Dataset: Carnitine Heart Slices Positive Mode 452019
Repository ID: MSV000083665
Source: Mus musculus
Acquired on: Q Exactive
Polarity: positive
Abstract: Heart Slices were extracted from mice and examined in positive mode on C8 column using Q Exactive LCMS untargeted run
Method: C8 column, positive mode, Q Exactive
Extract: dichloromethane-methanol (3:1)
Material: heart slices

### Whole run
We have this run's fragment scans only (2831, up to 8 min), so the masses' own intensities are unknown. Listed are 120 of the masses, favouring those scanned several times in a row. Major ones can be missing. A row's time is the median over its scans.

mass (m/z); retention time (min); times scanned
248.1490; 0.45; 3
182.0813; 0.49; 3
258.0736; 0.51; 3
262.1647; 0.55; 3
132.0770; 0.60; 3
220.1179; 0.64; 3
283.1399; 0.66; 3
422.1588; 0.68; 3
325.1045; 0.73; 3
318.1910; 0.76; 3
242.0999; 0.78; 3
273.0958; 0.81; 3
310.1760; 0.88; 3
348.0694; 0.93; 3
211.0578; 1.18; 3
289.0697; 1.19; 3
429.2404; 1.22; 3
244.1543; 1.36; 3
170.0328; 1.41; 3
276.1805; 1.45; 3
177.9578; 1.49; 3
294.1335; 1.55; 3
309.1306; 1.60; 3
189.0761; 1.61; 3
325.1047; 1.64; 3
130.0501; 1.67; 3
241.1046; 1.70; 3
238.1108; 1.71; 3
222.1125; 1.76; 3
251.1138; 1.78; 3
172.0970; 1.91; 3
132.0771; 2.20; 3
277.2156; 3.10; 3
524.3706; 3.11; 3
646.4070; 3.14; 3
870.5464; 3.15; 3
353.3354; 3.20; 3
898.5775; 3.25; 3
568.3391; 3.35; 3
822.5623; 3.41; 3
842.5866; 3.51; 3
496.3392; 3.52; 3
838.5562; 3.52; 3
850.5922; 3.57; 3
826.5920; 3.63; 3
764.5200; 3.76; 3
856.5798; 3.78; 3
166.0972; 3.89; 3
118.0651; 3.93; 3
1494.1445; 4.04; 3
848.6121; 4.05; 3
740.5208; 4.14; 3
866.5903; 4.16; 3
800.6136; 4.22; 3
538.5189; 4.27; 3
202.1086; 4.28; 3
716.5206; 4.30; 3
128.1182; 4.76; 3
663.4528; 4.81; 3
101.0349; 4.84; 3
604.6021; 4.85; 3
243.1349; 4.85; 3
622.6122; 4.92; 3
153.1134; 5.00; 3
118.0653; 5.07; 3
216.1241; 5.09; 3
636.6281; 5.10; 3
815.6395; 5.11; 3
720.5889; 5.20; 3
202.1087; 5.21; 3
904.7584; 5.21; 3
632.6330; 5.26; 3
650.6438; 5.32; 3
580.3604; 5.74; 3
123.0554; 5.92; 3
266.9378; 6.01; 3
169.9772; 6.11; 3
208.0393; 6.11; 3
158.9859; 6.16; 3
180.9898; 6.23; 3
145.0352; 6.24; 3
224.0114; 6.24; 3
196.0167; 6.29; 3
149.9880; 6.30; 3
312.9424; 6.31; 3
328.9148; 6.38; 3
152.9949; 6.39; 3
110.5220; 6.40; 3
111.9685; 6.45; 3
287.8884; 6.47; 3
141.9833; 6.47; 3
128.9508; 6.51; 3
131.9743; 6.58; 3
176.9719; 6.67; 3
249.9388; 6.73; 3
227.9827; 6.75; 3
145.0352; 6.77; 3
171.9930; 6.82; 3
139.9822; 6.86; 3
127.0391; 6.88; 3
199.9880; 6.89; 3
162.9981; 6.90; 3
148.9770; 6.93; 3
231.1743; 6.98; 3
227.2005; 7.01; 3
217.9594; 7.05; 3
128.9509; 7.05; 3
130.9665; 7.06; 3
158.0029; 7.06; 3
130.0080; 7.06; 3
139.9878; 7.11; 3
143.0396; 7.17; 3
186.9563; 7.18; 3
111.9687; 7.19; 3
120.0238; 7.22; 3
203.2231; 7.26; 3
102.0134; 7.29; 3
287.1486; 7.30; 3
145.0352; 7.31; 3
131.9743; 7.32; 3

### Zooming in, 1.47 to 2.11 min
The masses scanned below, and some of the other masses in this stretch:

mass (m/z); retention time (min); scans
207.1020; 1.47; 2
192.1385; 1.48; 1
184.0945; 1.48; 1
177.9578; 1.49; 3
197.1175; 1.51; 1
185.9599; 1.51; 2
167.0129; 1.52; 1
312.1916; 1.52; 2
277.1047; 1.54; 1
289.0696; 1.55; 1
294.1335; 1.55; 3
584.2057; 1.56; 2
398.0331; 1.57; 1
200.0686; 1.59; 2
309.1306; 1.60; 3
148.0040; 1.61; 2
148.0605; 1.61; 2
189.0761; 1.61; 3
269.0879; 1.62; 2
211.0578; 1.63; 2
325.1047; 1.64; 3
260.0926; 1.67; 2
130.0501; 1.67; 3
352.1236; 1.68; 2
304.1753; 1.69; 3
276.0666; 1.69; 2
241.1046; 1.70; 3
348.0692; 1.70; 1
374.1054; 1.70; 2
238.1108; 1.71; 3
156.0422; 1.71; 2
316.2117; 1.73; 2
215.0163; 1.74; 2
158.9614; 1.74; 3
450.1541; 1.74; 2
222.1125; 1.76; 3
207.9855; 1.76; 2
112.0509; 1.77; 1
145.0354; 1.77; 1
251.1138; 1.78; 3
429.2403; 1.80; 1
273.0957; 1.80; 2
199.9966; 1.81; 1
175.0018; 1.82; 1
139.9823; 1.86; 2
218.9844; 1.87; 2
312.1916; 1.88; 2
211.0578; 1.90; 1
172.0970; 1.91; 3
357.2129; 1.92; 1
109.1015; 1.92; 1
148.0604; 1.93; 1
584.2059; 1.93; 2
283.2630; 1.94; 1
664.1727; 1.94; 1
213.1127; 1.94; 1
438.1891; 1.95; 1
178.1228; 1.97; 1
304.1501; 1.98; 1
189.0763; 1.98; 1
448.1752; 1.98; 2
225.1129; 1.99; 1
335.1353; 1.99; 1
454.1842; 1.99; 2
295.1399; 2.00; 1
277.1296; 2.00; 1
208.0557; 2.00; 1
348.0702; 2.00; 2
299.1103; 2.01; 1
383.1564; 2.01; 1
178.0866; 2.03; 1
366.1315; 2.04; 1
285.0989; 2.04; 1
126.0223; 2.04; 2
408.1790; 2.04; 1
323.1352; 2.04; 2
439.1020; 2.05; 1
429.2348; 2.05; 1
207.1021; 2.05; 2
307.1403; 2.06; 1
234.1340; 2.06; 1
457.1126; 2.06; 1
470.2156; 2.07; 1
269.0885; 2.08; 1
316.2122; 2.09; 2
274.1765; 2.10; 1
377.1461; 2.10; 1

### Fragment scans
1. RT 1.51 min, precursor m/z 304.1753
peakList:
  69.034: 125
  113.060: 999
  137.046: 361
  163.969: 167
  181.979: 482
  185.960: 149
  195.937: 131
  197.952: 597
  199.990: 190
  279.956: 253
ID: Likely C=C(C)C(=O)OCCOCCOCCOC(=O)C(=C)C (C14H22O6, [M+NH4]+). Much of the strong signal is not assigned to this ion.

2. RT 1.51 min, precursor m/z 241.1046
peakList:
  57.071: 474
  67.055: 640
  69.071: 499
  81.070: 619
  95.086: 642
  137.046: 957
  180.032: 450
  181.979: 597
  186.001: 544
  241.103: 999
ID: By mass alone: 95.086 C7H11+, 81.070 C6H9+, 69.071 C5H9+, 67.055 C5H7+, 57.071 C4H9+.

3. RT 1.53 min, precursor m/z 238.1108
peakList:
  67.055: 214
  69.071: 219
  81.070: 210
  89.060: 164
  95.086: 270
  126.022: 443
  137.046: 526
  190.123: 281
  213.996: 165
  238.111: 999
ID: By mass alone: 95.086 C7H11+, 89.060 C4H9O2+, 81.070 C6H9+, 69.071 C5H9+, 67.055 C5H7+.

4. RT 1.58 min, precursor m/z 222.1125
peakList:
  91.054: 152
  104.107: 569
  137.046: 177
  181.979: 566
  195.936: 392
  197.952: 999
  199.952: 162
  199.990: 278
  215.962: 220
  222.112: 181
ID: Ion formula C12H16NO3+; adduct and structure open. This scan alone may not settle the call. Much of the strong signal is not assigned to this ion.

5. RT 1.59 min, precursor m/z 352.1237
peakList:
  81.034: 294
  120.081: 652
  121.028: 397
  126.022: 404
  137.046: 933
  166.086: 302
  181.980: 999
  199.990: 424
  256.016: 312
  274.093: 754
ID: Tentative composition C13H22NO10+.
Ranked candidates for C13H21NO10 [M+H]+:
  N-Acetyl-9-O-acetylneuraminic acid, CC(=O)NC1C(O)CC(O)(C(=O)O)OC1C(O)C(O)COC(C)=O, p=0.30
  CC(=O)NC1C(OC(C)=O)CC(O)(C(=O)O)OC1C(O)C(O)CO, p=0.08
  7-O-Acetyl-N-acetylneuraminic acid, CC(=O)NC1C(O)CC(O)(C(=O)O)OC1C(OC(C)=O)C(O)CO, p=0.06
  CC(=O)NC1C(O)CC(O)(C(=O)O)OC1C(O)C(CO)OC(C)=O, p=0.04
  CC(=O)NC1C(O)CC(OC(C)=O)(C(=O)O)OC1C(O)C(O)CO, p=0.04
  something else, p=0.48
Annotated peaks:
  274.093: C11H16NO7+ (C2H6O3 lost)
  166.086: C9H12NO2+
  121.028: C7H5O2+
  120.081: C8H10N+
  81.034: C5H5O+

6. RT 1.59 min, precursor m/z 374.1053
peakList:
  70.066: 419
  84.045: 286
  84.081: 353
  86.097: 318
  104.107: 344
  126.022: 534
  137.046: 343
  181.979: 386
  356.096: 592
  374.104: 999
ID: Precursor loses H2O to 356.096. By mass alone: 104.107 C5H14NO+, 86.097 C5H12N+, 84.081 C5H10N+, 84.045 C4H6NO+, 70.066 C4H8N+.

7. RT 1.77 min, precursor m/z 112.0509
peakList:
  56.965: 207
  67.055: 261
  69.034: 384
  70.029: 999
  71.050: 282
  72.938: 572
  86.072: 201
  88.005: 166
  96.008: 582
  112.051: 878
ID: C4H6N3O+; most likely C4H5N3O as [M+H]+. No structure assigned.

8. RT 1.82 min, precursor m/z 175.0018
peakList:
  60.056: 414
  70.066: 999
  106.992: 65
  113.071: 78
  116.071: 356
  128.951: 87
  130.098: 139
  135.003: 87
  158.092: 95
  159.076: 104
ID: Not annotated.

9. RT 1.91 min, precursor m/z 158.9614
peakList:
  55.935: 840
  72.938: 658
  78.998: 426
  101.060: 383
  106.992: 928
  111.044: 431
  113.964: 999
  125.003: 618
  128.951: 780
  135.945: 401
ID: Reads as salt cluster ion.

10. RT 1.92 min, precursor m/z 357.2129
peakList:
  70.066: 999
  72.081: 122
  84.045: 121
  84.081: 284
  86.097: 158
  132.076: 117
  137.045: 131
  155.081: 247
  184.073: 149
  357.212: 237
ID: Tentative composition C16H29N4O5+.
Ranked candidates for C16H28N4O5 [M+H]+:
  CCC(C)C(NC(=O)C(C)NC(=O)CNC(=O)C1CCCN1)C(=O)O (in silico), p=0.11
  something else, p=0.89
Annotated peaks:
  357.212: C16H29N4O5+ (precursor)
  155.081: C7H11N2O2+
  132.076: C4H10N3O2+
  86.097: C5H12N+
  84.081: C5H10N+
  84.045: C4H6NO+
  72.081: C4H10N+
  70.066: C4H8N+

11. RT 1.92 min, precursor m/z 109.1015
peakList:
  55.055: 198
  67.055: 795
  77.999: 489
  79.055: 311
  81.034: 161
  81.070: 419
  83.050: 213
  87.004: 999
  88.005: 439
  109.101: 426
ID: Tentative composition C8H13+. This scan alone may not settle the call.

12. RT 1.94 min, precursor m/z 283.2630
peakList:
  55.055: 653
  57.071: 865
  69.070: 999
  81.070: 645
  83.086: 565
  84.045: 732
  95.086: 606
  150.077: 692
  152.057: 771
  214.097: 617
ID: By mass alone: 95.086 C7H11+, 83.086 C6H11+, 81.070 C6H9+, 69.070 C5H9+, 57.071 C4H9+, 55.055 C4H7+.

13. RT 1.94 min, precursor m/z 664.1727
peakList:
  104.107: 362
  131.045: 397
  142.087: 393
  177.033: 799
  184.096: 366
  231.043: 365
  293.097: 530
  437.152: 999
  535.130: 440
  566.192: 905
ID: By mass alone: 142.087 C7H12NO2+, 104.107 C5H14NO+.

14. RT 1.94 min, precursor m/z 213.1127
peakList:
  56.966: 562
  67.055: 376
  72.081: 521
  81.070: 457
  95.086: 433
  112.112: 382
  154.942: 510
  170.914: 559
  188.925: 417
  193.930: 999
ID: Precursor loses C5H8O4 to 81.070, C6H10O4 to 67.055. By mass alone: 95.086 C7H11+, 81.070 C6H9+, 72.081 C4H10N+, 67.055 C5H7+.

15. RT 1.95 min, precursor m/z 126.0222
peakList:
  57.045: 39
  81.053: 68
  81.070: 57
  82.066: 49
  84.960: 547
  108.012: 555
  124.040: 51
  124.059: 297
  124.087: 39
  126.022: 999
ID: [M+H]+ of C2H7NO3S: Taurine, NCCS(=O)(=O)O.

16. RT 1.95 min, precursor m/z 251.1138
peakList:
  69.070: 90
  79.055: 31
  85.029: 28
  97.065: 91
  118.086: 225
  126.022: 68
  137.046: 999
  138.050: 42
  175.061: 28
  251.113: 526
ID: Tentative composition C11H15N4O3+. This scan alone may not settle the call.
Annotated peaks:
  251.113: C11H15N4O3+ (precursor)
  137.046: C5H5N4O+
  118.086: C5H12NO2+
  97.065: C6H9O+
  69.070: C5H9+

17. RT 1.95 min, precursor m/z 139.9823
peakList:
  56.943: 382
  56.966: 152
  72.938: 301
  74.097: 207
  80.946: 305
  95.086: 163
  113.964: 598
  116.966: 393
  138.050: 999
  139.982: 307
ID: Reads as inorganic or metal-containing ion. This scan alone may not settle the call.

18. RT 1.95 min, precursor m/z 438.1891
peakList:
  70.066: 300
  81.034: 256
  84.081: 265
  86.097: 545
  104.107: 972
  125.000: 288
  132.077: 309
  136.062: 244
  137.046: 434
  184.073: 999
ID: By mass alone: 104.107 C5H14NO+, 86.097 C5H12N+, 84.081 C5H10N+, 81.034 C5H5O+, 70.066 C4H8N+.

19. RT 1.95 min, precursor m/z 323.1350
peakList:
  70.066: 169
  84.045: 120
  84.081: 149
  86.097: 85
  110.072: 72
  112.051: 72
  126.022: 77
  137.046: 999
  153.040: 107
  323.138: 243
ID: By mass alone: 112.051 C4H6N3O+, 110.072 C5H8N3+, 86.097 C5H12N+, 84.081 C5H10N+, 84.045 C4H6NO+, 70.066 C4H8N+. Tentative formulas, best first: C14H19N4O5+ 0.27.

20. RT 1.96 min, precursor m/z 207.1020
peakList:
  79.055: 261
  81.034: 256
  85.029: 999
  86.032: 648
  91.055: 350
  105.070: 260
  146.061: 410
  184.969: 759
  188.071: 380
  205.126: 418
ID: By mass alone: 105.070 C8H9+, 91.055 C7H7+, 85.029 C4H5O2+, 81.034 C5H5O+, 79.055 C6H7+.

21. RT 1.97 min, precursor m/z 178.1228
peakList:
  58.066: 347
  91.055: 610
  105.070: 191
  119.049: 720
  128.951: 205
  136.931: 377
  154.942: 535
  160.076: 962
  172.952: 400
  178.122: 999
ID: Tentative composition C11H16NO+.

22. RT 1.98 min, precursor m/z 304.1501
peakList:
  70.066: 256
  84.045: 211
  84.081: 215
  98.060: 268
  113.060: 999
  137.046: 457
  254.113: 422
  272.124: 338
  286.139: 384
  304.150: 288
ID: Precursor loses CH4O to 272.124. By mass alone: 113.060 C6H9O2+, 98.060 C5H8NO+, 84.081 C5H10N+, 84.045 C4H6NO+, 70.066 C4H8N+.

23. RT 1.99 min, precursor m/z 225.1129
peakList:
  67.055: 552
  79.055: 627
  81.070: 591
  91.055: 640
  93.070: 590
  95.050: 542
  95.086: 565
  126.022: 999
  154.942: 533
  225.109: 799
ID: Tentative formulas, best first: C13H13N4+ 0.67. If right, neutral C13H12N4, [M+H]+. Under C13H13N4+: assigned ions: 93.070 C7H9+, 91.055 C7H7+, 81.070 C6H9+, 79.055 C6H7+, 67.055 C5H7+.

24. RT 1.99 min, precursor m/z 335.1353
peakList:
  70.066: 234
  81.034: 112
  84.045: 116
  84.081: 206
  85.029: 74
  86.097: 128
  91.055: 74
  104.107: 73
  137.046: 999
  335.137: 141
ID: By mass alone: 104.107 C5H14NO+, 91.055 C7H7+, 86.097 C5H12N+, 85.029 C4H5O2+, 84.081 C5H10N+, 84.045 C4H6NO+, 81.034 C5H5O+, 70.066 C4H8N+. Tentative formulas, best first: C15H19N4O5+ 0.20.

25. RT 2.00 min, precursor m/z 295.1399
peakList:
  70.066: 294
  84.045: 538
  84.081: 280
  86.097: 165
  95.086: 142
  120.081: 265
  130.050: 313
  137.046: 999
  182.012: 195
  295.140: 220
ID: By mass alone: 130.050 C5H8NO3+, 120.081 C8H10N+, 95.086 C7H11+, 86.097 C5H12N+, 84.081 C5H10N+, 84.045 C4H6NO+, 70.066 C4H8N+. Tentative formulas, best first: C13H19N4O4+ 0.34.

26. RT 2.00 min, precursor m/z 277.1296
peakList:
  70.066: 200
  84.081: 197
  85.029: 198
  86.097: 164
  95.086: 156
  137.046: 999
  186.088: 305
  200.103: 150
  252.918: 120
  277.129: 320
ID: By mass alone: 95.086 C7H11+, 86.097 C5H12N+, 85.029 C4H5O2+, 84.081 C5H10N+, 70.066 C4H8N+. Tentative formulas, best first: C13H17N4O3+ 0.49.

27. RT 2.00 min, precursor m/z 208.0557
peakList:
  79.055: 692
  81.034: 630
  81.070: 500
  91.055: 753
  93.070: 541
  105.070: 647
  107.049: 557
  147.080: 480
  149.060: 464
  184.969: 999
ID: By mass alone: 107.049 C7H7O+, 105.070 C8H9+, 93.070 C7H9+, 91.055 C7H7+, 81.070 C6H9+, 81.034 C5H5O+, 79.055 C6H7+.

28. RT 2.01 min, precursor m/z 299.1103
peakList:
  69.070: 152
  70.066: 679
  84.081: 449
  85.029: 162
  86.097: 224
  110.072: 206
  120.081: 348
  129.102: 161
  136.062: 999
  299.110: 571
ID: By mass alone: 120.081 C8H10N+, 110.072 C5H8N3+, 86.097 C5H12N+, 85.029 C4H5O2+, 84.081 C5H10N+, 70.066 C4H8N+, 69.070 C5H9+.

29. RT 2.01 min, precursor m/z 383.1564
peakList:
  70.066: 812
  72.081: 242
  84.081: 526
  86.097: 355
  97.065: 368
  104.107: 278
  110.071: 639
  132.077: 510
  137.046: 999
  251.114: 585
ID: By mass alone: 110.071 C5H8N3+, 104.107 C5H14NO+, 97.065 C6H9O+, 86.097 C5H12N+, 84.081 C5H10N+, 72.081 C4H10N+, 70.066 C4H8N+. Tentative formulas, best first: C16H23N4O7+ 0.10.

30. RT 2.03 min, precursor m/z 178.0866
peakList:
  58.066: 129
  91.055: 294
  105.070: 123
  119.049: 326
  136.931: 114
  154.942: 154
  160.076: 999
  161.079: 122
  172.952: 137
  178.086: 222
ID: C10H12NO2+; most likely C10H11NO2 as [M+H]+. No structure assigned.
Annotated peaks:
  178.086: C10H12NO2+ (precursor)
  160.076: C10H10NO+ (H2O lost)
  119.049: C8H7O+ (C2H5NO lost)
  105.070: C8H9+ (C2H3NO2 lost)
  91.055: C7H7+ (C3H5NO2 lost)
  58.066: C3H8N+

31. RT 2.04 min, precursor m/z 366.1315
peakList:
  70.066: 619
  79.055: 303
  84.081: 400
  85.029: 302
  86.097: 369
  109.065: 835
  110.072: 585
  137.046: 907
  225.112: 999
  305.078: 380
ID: By mass alone: 110.072 C5H8N3+, 109.065 C7H9O+, 86.097 C5H12N+, 85.029 C4H5O2+, 84.081 C5H10N+, 79.055 C6H7+, 70.066 C4H8N+.

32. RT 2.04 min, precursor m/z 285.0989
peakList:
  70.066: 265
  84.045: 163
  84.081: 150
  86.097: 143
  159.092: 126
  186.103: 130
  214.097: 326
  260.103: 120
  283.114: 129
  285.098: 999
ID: By mass alone: 159.092 C10H11N2+, 86.097 C5H12N+, 84.081 C5H10N+, 84.045 C4H6NO+, 70.066 C4H8N+.

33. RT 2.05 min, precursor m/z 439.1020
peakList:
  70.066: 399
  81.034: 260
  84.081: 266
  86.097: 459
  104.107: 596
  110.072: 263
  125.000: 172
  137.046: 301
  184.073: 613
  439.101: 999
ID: Tentative composition C17H20N4O8P+.
Ranked candidates for C17H19N4O8P [M+H]+:
  Cc1cc2nc3c(O)nc(=O)nc-3n(CC(O)C(O)C3COP(=O)(O)O3)c2cc1C, p=0.48
  something else, p=0.52
Annotated peaks:
  439.101: C17H20N4O8P+ (precursor)
  125.000: C2H6O4P+
  110.072: C5H8N3+
  104.107: C5H14NO+
  86.097: C5H12N+
  84.081: C5H10N+
  81.034: C5H5O+
  70.066: C4H8N+

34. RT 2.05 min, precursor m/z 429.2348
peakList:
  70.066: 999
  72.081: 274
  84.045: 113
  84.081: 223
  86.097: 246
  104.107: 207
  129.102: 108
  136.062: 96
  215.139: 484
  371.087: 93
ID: C19H33N4O7+; most likely C19H32N4O7 as [M+H]+. No structure assigned.
Annotated peaks:
  215.139: C10H19N2O3+
  129.102: C6H13N2O+
  104.107: C5H14NO+
  86.097: C5H12N+
  84.081: C5H10N+
  84.045: C4H6NO+
  72.081: C4H10N+
  70.066: C4H8N+

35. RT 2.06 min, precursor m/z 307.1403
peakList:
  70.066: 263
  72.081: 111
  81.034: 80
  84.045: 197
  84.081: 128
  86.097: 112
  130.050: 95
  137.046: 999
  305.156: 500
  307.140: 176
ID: By mass alone: 130.050 C5H8NO3+, 86.097 C5H12N+, 84.081 C5H10N+, 84.045 C4H6NO+, 81.034 C5H5O+, 72.081 C4H10N+, 70.066 C4H8N+.

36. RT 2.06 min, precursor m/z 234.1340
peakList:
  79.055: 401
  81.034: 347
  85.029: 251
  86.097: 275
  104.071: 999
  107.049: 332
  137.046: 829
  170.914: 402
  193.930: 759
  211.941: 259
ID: Tentative composition C10H20NO5+. The call may need more than this one scan.
Ranked candidates for C10H19NO5 [M+H]+:
  Methyl pantothenate, COC(=O)CCNC(=O)C(O)C(C)(C)CO, p=0.41
  something else, p=0.59
Annotated peaks:
  137.046: C4H9O5+ (C6H11N lost)
  107.049: C7H7O+
  104.071: C4H10NO2+
  86.097: C5H12N+
  85.029: C4H5O2+
  81.034: C5H5O+
  79.055: C6H7+

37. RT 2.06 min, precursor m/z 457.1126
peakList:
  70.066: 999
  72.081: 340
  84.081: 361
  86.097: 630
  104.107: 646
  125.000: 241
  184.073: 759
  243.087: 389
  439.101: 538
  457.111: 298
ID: [M+H]+ of C17H21N4O9P; best candidate, uncertain: flavin mononucleotide, Cc1cc2nc3c(O)nc(=O)nc-3n(CC(O)C(O)C(O)COP(=O)(O)O)c2cc1C. Likely class: Pteridines and derivatives.
Ranked candidates for C17H21N4O9P [M+H]+:
  flavin mononucleotide, Cc1cc2nc3c(O)nc(=O)nc-3n(CC(O)C(O)C(O)COP(=O)(O)O)c2cc1C, p=0.62
  something else, p=0.38
Annotated peaks:
  457.111: C17H22N4O9P+ (precursor)
  439.101: C17H20N4O8P+ (H2O lost)
  125.000: C2H6O4P+
  104.107: C5H14NO+
  86.097: C5H12N+
  84.081: C5H10N+
  72.081: C4H10N+
  70.066: C4H8N+

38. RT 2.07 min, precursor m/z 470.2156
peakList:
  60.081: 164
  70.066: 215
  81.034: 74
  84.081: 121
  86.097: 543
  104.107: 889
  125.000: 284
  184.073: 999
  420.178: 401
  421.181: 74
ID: C19H37NO10P+; most likely C19H36NO10P as [M+H]+. No structure assigned. Likely class: Glycerophospholipids.
Annotated peaks:
  420.178: C18H31NO8P+
  125.000: C2H6O4P+
  104.107: C5H14NO+
  86.097: C5H12N+
  84.081: C5H10N+
  81.034: C5H5O+
  70.066: C4H8N+
  60.081: C3H10N+

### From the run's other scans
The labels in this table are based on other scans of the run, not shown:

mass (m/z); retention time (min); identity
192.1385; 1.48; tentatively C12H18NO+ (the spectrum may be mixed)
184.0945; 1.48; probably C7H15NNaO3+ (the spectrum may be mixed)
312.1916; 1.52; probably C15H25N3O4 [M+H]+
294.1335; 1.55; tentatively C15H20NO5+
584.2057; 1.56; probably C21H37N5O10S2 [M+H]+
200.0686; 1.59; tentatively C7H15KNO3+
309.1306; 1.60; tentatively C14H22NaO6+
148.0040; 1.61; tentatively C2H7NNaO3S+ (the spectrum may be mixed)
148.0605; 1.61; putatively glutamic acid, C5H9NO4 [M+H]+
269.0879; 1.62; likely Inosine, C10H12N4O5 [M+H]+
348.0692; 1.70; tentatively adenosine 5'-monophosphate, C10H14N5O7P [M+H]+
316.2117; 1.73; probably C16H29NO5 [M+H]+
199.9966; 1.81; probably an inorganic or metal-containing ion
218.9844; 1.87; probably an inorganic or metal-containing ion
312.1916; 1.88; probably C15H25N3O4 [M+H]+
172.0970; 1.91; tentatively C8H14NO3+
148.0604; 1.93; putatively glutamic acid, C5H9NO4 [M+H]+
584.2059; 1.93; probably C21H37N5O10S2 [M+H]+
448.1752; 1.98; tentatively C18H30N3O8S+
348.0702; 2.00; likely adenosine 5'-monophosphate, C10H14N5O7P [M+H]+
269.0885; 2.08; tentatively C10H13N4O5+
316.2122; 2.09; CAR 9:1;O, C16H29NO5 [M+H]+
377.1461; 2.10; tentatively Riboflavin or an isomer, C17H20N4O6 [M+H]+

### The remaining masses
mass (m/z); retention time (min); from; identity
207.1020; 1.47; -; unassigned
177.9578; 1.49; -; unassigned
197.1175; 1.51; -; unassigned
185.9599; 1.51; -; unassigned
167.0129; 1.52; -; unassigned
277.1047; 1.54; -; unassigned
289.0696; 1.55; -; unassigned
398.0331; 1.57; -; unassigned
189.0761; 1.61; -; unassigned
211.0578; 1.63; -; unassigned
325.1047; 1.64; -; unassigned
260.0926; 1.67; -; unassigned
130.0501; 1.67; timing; probably [M+H-H2O]+ of the molecule that gives 148.0605 (putatively glutamic acid)
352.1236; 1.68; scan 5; tentatively C13H22NO10+
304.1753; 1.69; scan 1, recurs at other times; likely C=C(C)C(=O)OCCOCCOCCOC(=O)C(=C)C, C14H22O6 [M+NH4]+ (the spectrum may be mixed), usually a lab contaminant (perhaps background, or a peak's tail)
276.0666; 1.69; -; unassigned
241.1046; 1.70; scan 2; unassigned
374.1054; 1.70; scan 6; unassigned
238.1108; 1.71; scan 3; unassigned
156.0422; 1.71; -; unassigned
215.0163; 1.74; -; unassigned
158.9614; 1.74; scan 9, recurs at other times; probably a salt cluster ion (perhaps background, or a peak's tail)
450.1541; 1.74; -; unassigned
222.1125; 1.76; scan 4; probably C12H16NO3+ (the spectrum may be mixed)
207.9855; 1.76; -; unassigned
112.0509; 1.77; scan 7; probably C4H5N3O [M+H]+
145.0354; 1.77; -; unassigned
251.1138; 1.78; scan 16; tentatively C11H15N4O3+
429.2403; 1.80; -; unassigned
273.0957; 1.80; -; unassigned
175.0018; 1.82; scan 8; unassigned
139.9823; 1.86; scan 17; probably an inorganic or metal-containing ion
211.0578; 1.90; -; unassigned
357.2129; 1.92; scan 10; tentatively C16H29N4O5+
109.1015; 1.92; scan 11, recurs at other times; tentatively C8H13+ (perhaps background, or a peak's tail)
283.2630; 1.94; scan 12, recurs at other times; unassigned (perhaps background, or a peak's tail)
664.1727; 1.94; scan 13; unassigned
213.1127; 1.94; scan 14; unassigned
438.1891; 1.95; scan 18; unassigned
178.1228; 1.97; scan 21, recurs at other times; tentatively C11H16NO+ (perhaps background, or a peak's tail)
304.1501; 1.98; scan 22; unassigned
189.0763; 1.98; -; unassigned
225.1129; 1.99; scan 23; unassigned
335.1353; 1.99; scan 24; unassigned
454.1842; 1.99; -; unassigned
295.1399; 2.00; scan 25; unassigned
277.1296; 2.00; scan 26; unassigned
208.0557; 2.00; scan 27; unassigned
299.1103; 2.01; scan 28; unassigned
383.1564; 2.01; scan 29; unassigned
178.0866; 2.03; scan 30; probably C10H11NO2 [M+H]+
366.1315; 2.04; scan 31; unassigned
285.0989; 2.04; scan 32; unassigned
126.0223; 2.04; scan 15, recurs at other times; likely Taurine, C2H7NO3S [M+H]+ (perhaps background, or a peak's tail)
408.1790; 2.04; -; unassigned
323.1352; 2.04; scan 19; unassigned
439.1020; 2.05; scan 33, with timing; probably [M+H-H2O]+ of the molecule that gives 457.1126 (tentatively flavin mononucleotide)
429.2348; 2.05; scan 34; probably C19H32N4O7 [M+H]+
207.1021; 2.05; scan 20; unassigned
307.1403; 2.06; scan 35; unassigned
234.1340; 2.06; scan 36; tentatively C10H20NO5+
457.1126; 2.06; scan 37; tentatively flavin mononucleotide, C17H21N4O9P [M+H]+
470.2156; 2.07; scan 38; probably C19H36NO10P [M+H]+
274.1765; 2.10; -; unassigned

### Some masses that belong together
- At 1.61 min, 2 masses probably come from one molecule, putatively glutamic acid (C5H9NO4): 148.0605 [M+H]+ and 130.0501 [M+H-H2O]+.
- At 2.06 min, 2 masses probably come from one molecule, tentatively flavin mononucleotide (C17H21N4O9P): 457.1126 [M+H]+ and 439.1020 [M+H-H2O]+.